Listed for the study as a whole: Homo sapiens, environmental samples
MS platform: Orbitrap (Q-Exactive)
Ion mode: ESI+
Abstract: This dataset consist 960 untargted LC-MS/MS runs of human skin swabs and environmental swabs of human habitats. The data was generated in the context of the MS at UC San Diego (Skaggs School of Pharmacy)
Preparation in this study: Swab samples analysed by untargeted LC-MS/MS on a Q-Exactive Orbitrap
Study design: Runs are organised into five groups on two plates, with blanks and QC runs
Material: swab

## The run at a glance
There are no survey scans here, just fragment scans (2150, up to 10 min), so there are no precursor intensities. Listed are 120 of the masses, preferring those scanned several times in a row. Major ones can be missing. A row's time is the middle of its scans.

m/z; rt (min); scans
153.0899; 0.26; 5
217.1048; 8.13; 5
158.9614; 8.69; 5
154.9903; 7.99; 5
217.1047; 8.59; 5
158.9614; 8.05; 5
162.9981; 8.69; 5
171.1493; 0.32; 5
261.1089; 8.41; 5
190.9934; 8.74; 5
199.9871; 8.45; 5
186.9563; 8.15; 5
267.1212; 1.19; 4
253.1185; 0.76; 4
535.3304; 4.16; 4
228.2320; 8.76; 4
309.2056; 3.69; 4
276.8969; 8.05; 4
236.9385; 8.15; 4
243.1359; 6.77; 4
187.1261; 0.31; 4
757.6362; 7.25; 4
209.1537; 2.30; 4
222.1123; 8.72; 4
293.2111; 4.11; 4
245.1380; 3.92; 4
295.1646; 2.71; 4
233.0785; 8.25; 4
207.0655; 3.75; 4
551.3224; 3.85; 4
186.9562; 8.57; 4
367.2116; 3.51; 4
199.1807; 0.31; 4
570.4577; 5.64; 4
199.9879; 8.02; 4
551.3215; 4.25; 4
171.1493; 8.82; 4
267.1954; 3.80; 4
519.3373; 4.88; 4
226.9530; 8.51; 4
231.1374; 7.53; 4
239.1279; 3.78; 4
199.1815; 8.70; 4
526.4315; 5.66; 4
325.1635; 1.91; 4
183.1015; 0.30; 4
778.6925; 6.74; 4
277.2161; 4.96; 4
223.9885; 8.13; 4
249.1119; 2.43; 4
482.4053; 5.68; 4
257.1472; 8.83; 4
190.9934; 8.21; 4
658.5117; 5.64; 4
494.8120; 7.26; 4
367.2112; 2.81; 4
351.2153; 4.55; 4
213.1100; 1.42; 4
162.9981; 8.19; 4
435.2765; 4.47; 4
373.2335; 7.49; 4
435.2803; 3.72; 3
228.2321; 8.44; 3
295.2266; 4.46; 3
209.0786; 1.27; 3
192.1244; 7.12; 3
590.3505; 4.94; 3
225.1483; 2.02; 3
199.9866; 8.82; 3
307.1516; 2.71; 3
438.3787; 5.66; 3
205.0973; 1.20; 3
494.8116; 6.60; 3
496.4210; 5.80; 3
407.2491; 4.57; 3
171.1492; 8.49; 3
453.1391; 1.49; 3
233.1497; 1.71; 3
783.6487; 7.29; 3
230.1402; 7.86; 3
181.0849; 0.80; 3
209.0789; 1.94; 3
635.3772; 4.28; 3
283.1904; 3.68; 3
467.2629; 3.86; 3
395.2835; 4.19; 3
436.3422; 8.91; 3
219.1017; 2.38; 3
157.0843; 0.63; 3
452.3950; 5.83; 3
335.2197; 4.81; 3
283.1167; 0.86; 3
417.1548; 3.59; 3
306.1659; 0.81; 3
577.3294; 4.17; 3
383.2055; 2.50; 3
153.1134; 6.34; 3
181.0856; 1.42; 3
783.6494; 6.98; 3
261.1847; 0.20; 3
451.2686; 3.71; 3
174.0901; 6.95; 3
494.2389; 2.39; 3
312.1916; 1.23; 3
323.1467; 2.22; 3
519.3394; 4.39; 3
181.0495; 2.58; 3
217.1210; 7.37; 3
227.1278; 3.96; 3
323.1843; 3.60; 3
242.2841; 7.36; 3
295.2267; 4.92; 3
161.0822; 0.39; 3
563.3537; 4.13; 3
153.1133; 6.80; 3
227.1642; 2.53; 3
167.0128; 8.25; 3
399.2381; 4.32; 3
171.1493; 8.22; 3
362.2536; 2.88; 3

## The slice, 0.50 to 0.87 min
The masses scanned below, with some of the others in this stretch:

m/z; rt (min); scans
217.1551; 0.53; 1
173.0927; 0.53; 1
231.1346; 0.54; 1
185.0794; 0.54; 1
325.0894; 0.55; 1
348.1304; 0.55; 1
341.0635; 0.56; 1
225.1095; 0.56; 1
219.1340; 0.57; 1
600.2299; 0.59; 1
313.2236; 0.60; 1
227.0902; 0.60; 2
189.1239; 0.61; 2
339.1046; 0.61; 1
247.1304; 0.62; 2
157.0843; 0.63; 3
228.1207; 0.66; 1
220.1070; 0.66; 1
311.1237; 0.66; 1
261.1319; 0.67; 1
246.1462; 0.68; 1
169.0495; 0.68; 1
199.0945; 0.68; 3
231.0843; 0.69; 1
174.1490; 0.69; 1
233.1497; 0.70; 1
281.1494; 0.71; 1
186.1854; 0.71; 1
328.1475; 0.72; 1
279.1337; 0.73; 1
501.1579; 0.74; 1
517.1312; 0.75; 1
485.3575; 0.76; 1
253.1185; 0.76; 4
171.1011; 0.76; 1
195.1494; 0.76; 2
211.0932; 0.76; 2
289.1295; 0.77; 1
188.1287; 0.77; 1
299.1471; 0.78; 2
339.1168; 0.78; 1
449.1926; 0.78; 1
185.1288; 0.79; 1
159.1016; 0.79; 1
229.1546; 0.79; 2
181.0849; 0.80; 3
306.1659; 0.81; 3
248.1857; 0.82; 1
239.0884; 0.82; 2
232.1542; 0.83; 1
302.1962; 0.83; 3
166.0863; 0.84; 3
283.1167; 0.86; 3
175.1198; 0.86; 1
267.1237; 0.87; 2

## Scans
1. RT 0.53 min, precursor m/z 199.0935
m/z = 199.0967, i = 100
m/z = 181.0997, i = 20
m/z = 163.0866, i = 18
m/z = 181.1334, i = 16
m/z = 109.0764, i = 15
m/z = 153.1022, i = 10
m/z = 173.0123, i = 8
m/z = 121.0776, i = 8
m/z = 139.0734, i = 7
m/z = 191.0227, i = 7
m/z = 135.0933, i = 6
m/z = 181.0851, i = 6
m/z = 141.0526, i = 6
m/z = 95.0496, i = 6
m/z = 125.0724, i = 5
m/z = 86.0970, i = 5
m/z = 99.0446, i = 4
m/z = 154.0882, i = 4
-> Precursor loses C2H4O2 to 139.0734. By mass alone: 153.1022 C8H13N2O+.

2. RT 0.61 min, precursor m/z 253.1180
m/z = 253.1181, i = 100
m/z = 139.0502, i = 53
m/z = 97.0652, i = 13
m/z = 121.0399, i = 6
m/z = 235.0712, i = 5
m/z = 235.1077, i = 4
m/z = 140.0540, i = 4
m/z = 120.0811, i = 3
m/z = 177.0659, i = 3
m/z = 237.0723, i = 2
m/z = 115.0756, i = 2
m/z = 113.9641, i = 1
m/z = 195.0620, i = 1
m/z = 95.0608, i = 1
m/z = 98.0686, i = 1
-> C12H17N2O4+; most likely C12H16N2O4 as [M+H]+. No structure assigned. Estimated probability 0.98.
Peak assignments:
  m/z 97.0652 C6H9O+
  m/z 120.0811 C8H10N+
  m/z 121.0399 C6H5N2O+
  m/z 139.0502 C6H7N2O2+
  m/z 177.0659 C9H9N2O2+
  m/z 235.1077 C12H15N2O3+
  m/z 253.1181 C12H17N2O4+ precursor

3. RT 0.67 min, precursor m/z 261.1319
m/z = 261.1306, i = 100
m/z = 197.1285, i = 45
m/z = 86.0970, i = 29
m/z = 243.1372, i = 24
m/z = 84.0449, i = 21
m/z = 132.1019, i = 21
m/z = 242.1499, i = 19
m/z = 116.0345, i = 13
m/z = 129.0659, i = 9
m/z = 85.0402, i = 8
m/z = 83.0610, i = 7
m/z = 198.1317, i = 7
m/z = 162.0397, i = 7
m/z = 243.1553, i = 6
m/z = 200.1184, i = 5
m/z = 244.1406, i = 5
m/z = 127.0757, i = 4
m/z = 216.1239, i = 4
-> By mass alone: 132.1019 C6H14NO2+, 129.0659 C5H9N2O2+, 127.0757 C7H11O2+, 86.0970 C5H12N+, 85.0402 C3H5N2O+, 84.0449 C4H6NO+, 83.0610 C4H7N2+.

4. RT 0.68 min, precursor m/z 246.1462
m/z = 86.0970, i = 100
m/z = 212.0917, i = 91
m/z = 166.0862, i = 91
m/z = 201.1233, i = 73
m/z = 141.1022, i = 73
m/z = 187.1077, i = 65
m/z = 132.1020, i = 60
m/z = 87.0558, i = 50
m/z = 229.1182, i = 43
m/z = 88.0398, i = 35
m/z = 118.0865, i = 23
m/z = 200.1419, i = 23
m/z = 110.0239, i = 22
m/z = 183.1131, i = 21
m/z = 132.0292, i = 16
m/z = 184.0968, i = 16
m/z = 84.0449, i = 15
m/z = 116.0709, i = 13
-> Tentatively Asn-Leu, CC(C)CC(NC(=O)C(N)CC(N)=O)C(=O)O or a related isomer (C10H19N3O4, [M+H]+). Estimated probability 0.52. Likely class: Carboxylic acids and derivatives.
Peak assignments:
  m/z 84.0449 C4H6NO+
  m/z 86.0970 C5H12N+
  m/z 87.0558 C3H7N2O+
  m/z 88.0398 C3H6NO2+
  m/z 110.0239 C5H4NO2+
  m/z 116.0709 C5H10NO2+
  m/z 118.0865 C5H12NO2+
  m/z 132.0292 C4H6NO4+
  m/z 132.1020 C6H14NO2+
  m/z 141.1022 C7H13N2O+
  m/z 166.0862 C9H12NO2+
  m/z 183.1131 C9H15N2O2+
  m/z 184.0968 C9H14NO3+
  m/z 187.1077 C8H15N2O3+
  m/z 201.1233 C9H17N2O3+
  m/z 229.1182 C10H17N2O4+
Ranked candidates for C10H19N3O4 [M+H]+:
  40% Asn-Leu, CC(C)CC(NC(=O)C(N)CC(N)=O)C(=O)O
  5% Asparaginyl-Isoleucine, CCC(C)C(NC(=O)C(N)CC(N)=O)C(=O)O
  55% something else

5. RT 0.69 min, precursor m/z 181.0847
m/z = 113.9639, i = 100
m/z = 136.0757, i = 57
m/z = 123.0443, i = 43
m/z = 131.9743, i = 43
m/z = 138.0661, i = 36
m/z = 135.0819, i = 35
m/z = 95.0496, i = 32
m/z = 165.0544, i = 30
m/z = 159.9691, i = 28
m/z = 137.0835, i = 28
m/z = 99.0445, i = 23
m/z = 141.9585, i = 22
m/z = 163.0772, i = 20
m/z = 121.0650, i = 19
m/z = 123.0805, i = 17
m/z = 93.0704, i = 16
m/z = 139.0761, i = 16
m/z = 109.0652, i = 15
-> C10H13O3+; most likely C10H12O3 as [M+H]+. No structure assigned.

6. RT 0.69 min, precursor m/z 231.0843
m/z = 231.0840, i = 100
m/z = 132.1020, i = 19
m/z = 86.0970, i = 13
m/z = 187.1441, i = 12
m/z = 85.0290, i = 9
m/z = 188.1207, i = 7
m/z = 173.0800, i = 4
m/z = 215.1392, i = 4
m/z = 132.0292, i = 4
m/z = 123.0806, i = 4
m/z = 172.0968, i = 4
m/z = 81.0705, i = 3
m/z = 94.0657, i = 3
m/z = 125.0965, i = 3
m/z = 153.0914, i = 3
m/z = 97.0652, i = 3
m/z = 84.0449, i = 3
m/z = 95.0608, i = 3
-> By mass alone: 95.0608 C5H7N2+, 94.0657 C6H8N+, 84.0449 C4H6NO+, 81.0705 C6H9+.

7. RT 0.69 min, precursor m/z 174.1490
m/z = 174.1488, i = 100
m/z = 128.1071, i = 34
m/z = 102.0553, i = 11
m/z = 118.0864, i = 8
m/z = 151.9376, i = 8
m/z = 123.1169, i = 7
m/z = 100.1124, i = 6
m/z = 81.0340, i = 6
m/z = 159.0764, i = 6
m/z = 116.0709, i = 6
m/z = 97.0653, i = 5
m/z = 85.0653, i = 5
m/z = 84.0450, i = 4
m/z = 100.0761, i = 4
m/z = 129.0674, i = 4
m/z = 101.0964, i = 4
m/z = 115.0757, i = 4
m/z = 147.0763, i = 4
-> C9H20NO2+; most likely C9H19NO2 as [M+H]+. No structure assigned. Estimated probability 0.84.
Peak assignments:
  m/z 81.0340 C5H5O+
  m/z 84.0450 C4H6NO+
  m/z 85.0653 C5H9O+
  m/z 97.0653 C6H9O+
  m/z 100.0761 C5H10NO+
  m/z 100.1124 C6H14N+
  m/z 101.0964 C6H13O+
  m/z 102.0553 C4H8NO2+
  m/z 115.0757 C6H11O2+
  m/z 116.0709 C5H10NO2+
  m/z 118.0864 C5H12NO2+
  m/z 128.1071 C7H14NO+
  m/z 174.1488 C9H20NO2+ precursor

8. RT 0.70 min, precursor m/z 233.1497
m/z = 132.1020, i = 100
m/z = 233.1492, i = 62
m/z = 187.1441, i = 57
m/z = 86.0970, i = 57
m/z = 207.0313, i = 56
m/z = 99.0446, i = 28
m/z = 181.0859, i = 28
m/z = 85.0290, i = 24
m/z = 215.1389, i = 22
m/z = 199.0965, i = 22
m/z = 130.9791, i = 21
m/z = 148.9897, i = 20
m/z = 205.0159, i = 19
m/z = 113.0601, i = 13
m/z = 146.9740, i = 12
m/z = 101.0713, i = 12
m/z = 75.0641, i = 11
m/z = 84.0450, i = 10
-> C10H21N2O4+; most likely C10H20N2O4 as [M+H]+. No structure assigned. Estimated probability 0.98. Likely class: Carboxylic acids and derivatives.
Peak assignments:
  m/z 84.0450 C4H6NO+
  m/z 85.0290 C4H5O2+
  m/z 86.0970 C5H12N+
  m/z 99.0446 C5H7O2+
  m/z 101.0713 C4H9N2O+
  m/z 113.0601 C6H9O2+
  m/z 132.1020 C6H14NO2+
  m/z 187.1441 C9H19N2O2+
  m/z 215.1389 C10H19N2O3+
  m/z 233.1492 C10H21N2O4+ precursor

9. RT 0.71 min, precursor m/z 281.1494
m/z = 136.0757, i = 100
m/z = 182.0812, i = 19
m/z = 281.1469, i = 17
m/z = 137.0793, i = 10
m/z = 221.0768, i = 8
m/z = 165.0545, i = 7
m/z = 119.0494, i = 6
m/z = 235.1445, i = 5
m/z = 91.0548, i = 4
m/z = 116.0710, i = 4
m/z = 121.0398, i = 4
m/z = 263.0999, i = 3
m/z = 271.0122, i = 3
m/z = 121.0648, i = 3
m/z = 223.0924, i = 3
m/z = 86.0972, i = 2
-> C14H21N2O4+; most likely C14H20N2O4 as [M+H]+. No structure assigned. Estimated probability 0.98. Likely class: Carboxylic acids and derivatives.
Peak assignments:
  m/z 119.0494 C8H7O+
  m/z 136.0757 C8H10NO+
  m/z 165.0545 C9H9O3+
  m/z 182.0812 C9H12NO3+
  m/z 235.1445 C13H19N2O2+
  m/z 281.1469 C14H21N2O4+ precursor

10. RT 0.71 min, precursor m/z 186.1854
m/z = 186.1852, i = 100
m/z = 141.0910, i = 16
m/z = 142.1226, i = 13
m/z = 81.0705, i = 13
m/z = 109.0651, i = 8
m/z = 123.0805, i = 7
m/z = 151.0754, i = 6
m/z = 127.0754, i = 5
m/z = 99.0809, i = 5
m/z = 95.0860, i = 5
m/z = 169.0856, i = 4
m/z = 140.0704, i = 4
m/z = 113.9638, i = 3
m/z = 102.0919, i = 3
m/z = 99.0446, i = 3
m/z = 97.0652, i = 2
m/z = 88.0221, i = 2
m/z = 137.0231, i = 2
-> Likely inorganic or metal-containing ion. This scan alone may not settle the call. Estimated probability 0.78.

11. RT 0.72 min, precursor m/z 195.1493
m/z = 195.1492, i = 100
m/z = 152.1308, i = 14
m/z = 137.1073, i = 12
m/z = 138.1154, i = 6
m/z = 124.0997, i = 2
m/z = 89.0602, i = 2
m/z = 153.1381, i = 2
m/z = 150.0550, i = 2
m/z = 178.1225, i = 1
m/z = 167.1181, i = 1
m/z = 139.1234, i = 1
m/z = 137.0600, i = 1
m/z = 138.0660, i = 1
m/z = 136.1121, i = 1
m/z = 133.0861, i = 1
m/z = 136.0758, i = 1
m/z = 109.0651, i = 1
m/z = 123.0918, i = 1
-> The ion is C11H19N2O+. Estimated probability 0.99.
Peak assignments:
  m/z 109.0651 C7H9O+
  m/z 136.0758 C8H10NO+
  m/z 136.1121 C9H14N+
  m/z 137.1073 C8H13N2+
  m/z 139.1234 C8H15N2+
  m/z 153.1381 C9H17N2+
  m/z 167.1181 C9H15N2O+
  m/z 178.1225 C11H16NO+
  m/z 195.1492 C11H19N2O+ precursor

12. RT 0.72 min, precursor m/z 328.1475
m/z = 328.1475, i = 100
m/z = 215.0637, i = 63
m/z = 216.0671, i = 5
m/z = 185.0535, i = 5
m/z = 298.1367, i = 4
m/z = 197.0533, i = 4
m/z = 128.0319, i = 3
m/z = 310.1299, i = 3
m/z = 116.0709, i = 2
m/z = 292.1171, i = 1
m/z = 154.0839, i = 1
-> Best ion formula, uncertain: C12H23N3NaO6+. Estimated probability 0.51.
Peak assignments:
  m/z 128.0319 C3H7NNaO3+
  m/z 185.0535 C5H10N2NaO4+
  m/z 197.0533 C6H10N2NaO4+
  m/z 215.0637 C6H12N2NaO5+
  m/z 298.1367 C11H21N3NaO5+
  m/z 328.1475 C12H23N3NaO6+ precursor

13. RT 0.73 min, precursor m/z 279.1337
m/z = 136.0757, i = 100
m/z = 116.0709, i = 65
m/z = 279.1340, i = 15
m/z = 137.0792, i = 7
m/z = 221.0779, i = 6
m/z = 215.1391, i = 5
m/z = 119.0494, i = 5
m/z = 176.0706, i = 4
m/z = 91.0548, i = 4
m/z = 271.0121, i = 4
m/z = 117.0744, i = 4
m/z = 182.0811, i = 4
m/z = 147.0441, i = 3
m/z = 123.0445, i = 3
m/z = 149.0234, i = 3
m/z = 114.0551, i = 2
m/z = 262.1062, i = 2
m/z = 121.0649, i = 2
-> Level 3: C14H18N2O4 | [M+H]+ | tyrosyl-proline or isomer | NC(Cc1ccc(O)cc1)C(=O)N1CCCC1C(=O)O. Belongs to Organic acids and derivatives > Carboxylic acids and derivatives.
Peak assignments:
  m/z 91.0548 C7H7+
  m/z 114.0551 C5H8NO2+
  m/z 116.0709 C5H10NO2+
  m/z 119.0494 C8H7O+
  m/z 121.0649 C8H9O+
  m/z 136.0757 C8H10NO+
  m/z 147.0441 C9H7O2+
  m/z 149.0234 C8H5O3+
  m/z 279.1340 C14H19N2O4+ precursor

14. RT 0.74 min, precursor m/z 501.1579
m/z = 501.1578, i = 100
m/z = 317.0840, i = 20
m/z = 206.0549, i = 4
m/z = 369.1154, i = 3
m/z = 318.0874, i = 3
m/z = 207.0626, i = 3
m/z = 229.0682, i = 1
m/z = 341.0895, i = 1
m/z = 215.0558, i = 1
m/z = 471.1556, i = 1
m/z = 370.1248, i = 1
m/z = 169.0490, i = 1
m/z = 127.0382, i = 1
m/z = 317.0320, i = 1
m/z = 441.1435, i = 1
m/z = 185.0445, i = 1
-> Tentatively COc1cc(OC)c(OC2OC(COC3OCC(O)(CO)C3O)C(O)C(O)C2O)c(OC)c1 or a related isomer (C20H30O13, [M+Na]+). Estimated probability 0.50. Likely class: Organooxygen compounds.
Peak assignments:
  m/z 206.0549 C9H11NaO4+•
  m/z 207.0626 C9H12NaO4+
  m/z 229.0682 C8H14NaO6+
  m/z 317.0840 C11H18NaO9+
  m/z 369.1154 C15H22NaO9+
  m/z 501.1578 C20H30NaO13+ precursor

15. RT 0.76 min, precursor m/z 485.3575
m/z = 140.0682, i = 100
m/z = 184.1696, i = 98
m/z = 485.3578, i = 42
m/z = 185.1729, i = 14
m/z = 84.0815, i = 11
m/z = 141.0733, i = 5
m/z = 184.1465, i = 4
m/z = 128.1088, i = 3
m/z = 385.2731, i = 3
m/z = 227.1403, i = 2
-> The ion is C26H49N2O6+. This scan alone may not settle the call.

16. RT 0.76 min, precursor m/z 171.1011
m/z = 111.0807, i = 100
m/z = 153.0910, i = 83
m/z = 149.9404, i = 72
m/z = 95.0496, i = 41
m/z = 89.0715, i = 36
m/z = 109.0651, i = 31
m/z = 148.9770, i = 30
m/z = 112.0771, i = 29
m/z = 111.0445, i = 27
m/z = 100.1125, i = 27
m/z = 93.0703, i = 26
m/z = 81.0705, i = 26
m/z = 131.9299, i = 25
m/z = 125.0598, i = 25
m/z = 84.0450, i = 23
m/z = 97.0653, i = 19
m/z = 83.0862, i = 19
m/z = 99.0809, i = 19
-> Precursor loses H2O to 153.0910, C2H6O to 125.0598, C2H4O2 to 111.0807. By mass alone: 125.0598 C7H9O2+, 111.0807 C7H11O+, 111.0445 C6H7O2+, 109.0651 C7H9O+, 99.0809 C6H11O+, 97.0653 C6H9O+, 95.0496 C6H7O+, 93.0703 C7H9+, 83.0862 C6H11+, 81.0705 C6H9+.

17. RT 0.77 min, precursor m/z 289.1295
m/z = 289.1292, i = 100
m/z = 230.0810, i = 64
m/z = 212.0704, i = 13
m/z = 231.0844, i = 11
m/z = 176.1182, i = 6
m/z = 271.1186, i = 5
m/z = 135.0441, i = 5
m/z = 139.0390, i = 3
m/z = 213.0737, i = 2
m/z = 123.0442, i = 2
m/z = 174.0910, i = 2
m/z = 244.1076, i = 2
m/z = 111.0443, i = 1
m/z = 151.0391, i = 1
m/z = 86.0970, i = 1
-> The ion is C14H17N4O3+. Estimated probability 0.93.
Peak assignments:
  m/z 135.0441 C8H7O2+
  m/z 139.0390 C7H7O3+
  m/z 176.1182 C10H14N3+
  m/z 212.0704 C13H10NO2+
  m/z 230.0810 C13H12NO3+
  m/z 271.1186 C14H15N4O2+
  m/z 289.1292 C14H17N4O3+ precursor

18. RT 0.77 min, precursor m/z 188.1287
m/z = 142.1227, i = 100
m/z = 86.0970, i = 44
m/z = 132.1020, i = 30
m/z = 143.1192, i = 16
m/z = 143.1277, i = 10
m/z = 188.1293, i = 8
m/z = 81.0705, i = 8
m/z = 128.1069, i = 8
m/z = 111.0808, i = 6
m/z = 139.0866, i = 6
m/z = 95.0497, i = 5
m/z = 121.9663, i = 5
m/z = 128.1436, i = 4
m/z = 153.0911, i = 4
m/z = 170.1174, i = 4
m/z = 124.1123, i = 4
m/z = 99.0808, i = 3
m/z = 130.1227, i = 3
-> The ion is C9H18NO3+. Estimated probability 1.00. Likely class: Carboxylic acids and derivatives.
Peak assignments:
  m/z 81.0705 C6H9+
  m/z 86.0970 C5H12N+
  m/z 95.0497 C6H7O+
  m/z 111.0808 C7H11O+
  m/z 128.1069 C7H14NO+
  m/z 132.1020 C6H14NO2+
  m/z 142.1227 C8H16NO+
  m/z 188.1293 C9H18NO3+ precursor

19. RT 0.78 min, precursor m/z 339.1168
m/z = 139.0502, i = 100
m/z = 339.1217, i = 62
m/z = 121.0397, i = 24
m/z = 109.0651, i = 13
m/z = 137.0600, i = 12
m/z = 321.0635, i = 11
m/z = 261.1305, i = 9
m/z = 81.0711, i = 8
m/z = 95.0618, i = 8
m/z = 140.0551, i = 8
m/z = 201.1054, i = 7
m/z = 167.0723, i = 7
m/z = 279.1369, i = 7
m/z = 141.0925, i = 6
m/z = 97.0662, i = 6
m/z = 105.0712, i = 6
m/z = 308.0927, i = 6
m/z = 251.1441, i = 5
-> By mass alone: 139.0502 C6H7N2O2+, 109.0651 C7H9O+. Candidate ion formulas, none certain: C19H19N2O2S+ 0.09.

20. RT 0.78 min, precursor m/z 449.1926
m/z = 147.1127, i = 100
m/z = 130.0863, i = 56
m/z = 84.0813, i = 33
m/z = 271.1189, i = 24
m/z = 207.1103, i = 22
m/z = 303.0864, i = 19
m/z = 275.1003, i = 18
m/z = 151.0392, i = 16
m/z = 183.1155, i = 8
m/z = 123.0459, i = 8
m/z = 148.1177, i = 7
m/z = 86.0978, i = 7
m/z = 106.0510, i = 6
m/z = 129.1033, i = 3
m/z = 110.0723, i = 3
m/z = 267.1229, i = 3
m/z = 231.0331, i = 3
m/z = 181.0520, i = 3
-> C22H29N2O8+; most likely C22H28N2O8 as [M+H]+. No structure assigned. Estimated probability 0.85.
Peak assignments:
  m/z 84.0813 C5H10N+
  m/z 130.0863 C6H12NO2+
  m/z 147.1127 C6H15N2O2+
  m/z 151.0392 C8H7O3+
  m/z 271.1189 C13H19O6+
  m/z 275.1003 C11H17NO7+•
  m/z 303.0864 C16H15O6+

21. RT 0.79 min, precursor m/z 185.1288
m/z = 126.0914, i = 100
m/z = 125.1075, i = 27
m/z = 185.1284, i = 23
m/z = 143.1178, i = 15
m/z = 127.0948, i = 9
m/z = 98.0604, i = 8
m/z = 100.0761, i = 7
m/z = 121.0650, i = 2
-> The ion is C9H17N2O2+. Estimated probability 0.99.
Peak assignments:
  m/z 98.0604 C5H8NO+
  m/z 100.0761 C5H10NO+
  m/z 126.0914 C7H12NO+
  m/z 143.1178 C7H15N2O+
  m/z 185.1284 C9H17N2O2+ precursor

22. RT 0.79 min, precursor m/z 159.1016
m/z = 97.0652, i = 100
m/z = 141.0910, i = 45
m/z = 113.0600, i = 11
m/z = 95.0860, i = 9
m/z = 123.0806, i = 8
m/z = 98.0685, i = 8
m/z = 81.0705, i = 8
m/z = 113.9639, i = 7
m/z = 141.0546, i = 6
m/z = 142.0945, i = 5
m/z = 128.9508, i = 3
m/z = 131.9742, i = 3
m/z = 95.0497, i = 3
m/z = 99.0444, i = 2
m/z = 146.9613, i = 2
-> C8H15O3+; most likely C8H14O3 as [M+H]+. No structure assigned. Estimated probability 0.92.
Peak assignments:
  m/z 81.0705 C6H9+
  m/z 95.0860 C7H11+
  m/z 97.0652 C6H9O+
  m/z 113.0600 C6H9O2+
  m/z 141.0910 C8H13O2+

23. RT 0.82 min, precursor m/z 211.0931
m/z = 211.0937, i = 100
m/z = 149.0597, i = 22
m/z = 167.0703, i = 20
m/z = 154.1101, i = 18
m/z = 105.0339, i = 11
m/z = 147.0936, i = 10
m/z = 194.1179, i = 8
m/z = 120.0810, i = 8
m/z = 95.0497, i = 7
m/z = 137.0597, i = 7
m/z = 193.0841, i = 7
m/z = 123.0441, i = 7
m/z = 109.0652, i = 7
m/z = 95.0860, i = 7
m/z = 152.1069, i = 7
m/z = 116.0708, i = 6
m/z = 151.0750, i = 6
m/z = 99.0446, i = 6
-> By mass alone: 99.0446 C5H7O2+, 95.0860 C7H11+.

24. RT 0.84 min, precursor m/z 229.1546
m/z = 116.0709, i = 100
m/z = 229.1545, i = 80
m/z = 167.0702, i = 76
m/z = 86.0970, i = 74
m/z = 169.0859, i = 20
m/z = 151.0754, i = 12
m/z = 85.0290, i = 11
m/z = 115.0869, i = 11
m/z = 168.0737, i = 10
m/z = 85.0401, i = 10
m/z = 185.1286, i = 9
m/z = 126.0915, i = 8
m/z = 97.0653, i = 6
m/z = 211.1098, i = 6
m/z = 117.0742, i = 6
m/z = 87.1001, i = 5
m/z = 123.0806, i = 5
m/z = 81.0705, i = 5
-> C11H21N2O3+; most likely C11H20N2O3 as [M+H]+. No structure assigned. Estimated probability 0.94. Likely class: Carboxylic acids and derivatives.
Peak assignments:
  m/z 81.0705 C6H9+
  m/z 85.0290 C4H5O2+
  m/z 85.0401 C3H5N2O+
  m/z 86.0970 C5H12N+
  m/z 97.0653 C6H9O+
  m/z 115.0869 C5H11N2O+
  m/z 116.0709 C5H10NO2+
  m/z 126.0915 C7H12NO+
  m/z 151.0754 C9H11O2+
  m/z 169.0859 C9H13O3+
  m/z 185.1286 C9H17N2O2+
  m/z 229.1545 C11H21N2O3+ precursor
Ranked candidates for C11H20N2O3 [M+H]+:
  9% Leucylproline, CC(C)CC(N)C(=O)N1CCCC1C(=O)O
  3% H-Ile-Pro-OH, CCC(C)C(N)C(=O)N1CCCC1C(=O)O
  88% something else

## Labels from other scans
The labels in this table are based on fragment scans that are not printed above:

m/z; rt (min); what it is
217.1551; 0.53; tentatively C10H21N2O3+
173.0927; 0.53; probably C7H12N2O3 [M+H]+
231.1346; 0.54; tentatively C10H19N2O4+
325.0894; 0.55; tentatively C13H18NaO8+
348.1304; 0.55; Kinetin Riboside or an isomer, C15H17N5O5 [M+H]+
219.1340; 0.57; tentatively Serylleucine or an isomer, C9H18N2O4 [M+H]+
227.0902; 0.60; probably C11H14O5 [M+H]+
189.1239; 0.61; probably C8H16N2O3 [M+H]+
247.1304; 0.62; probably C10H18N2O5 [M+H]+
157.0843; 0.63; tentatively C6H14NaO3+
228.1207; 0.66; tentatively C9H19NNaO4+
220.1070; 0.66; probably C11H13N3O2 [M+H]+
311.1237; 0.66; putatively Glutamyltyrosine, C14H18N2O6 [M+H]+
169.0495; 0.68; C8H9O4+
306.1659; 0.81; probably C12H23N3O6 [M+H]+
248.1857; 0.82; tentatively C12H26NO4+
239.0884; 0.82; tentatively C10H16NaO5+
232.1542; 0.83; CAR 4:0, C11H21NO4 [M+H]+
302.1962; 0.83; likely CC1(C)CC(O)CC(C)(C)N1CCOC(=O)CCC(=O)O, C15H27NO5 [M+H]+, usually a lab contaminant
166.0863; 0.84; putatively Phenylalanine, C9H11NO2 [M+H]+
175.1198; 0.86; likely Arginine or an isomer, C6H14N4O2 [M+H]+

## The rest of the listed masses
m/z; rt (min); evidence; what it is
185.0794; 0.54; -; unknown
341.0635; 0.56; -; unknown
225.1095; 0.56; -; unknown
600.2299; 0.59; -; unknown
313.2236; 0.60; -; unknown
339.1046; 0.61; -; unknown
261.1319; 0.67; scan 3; unknown
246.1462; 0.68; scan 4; tentatively Asn-Leu or an isomer, C10H19N3O4 [M+H]+
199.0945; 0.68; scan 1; unknown
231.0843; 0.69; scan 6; unknown
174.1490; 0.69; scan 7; probably C9H19NO2 [M+H]+
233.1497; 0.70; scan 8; probably C10H20N2O4 [M+H]+
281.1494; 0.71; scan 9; probably C14H20N2O4 [M+H]+
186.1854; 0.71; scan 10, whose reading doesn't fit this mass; unknown
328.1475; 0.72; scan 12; tentatively C12H23N3NaO6+
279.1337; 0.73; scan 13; tentatively tyrosyl-proline or an isomer, C14H18N2O4 [M+H]+
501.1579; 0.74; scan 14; tentatively COc1cc(OC)c(OC2OC(COC3OCC(O)(CO)C3O)C(O)C(O)C2O)c(OC)c1 or an isomer, C20H30O13 [M+Na]+
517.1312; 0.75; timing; probably [M+K]+ of the molecule that gives 501.1579 (C20H30O13)
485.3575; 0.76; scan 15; probably C26H49N2O6+
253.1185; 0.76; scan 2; probably C12H16N2O4 [M+H]+
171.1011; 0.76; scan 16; unknown
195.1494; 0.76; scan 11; C11H19N2O+
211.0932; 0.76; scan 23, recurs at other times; unknown (perhaps background, or a peak's tail)
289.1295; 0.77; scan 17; C14H17N4O3+
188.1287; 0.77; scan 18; C9H18NO3+
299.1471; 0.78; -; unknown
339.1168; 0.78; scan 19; unknown
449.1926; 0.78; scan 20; probably C22H28N2O8 [M+H]+
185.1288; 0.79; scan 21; C9H17N2O2+
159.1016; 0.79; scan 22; probably C8H14O3 [M+H]+
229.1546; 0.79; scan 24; probably C11H20N2O3 [M+H]+
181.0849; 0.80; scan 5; probably C10H12O3 [M+H]+
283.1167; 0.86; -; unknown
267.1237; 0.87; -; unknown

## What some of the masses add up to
- At 0.74 min, 2 masses probably come from one molecule, tentatively COc1cc(OC)c(OC2OC(COC3OCC(O)(CO)C3O)C(O)C(O)C2O)c(OC)c1 or an isomer (C20H30O13): 501.1579 [M+Na]+ and 517.1312 [M+K]+.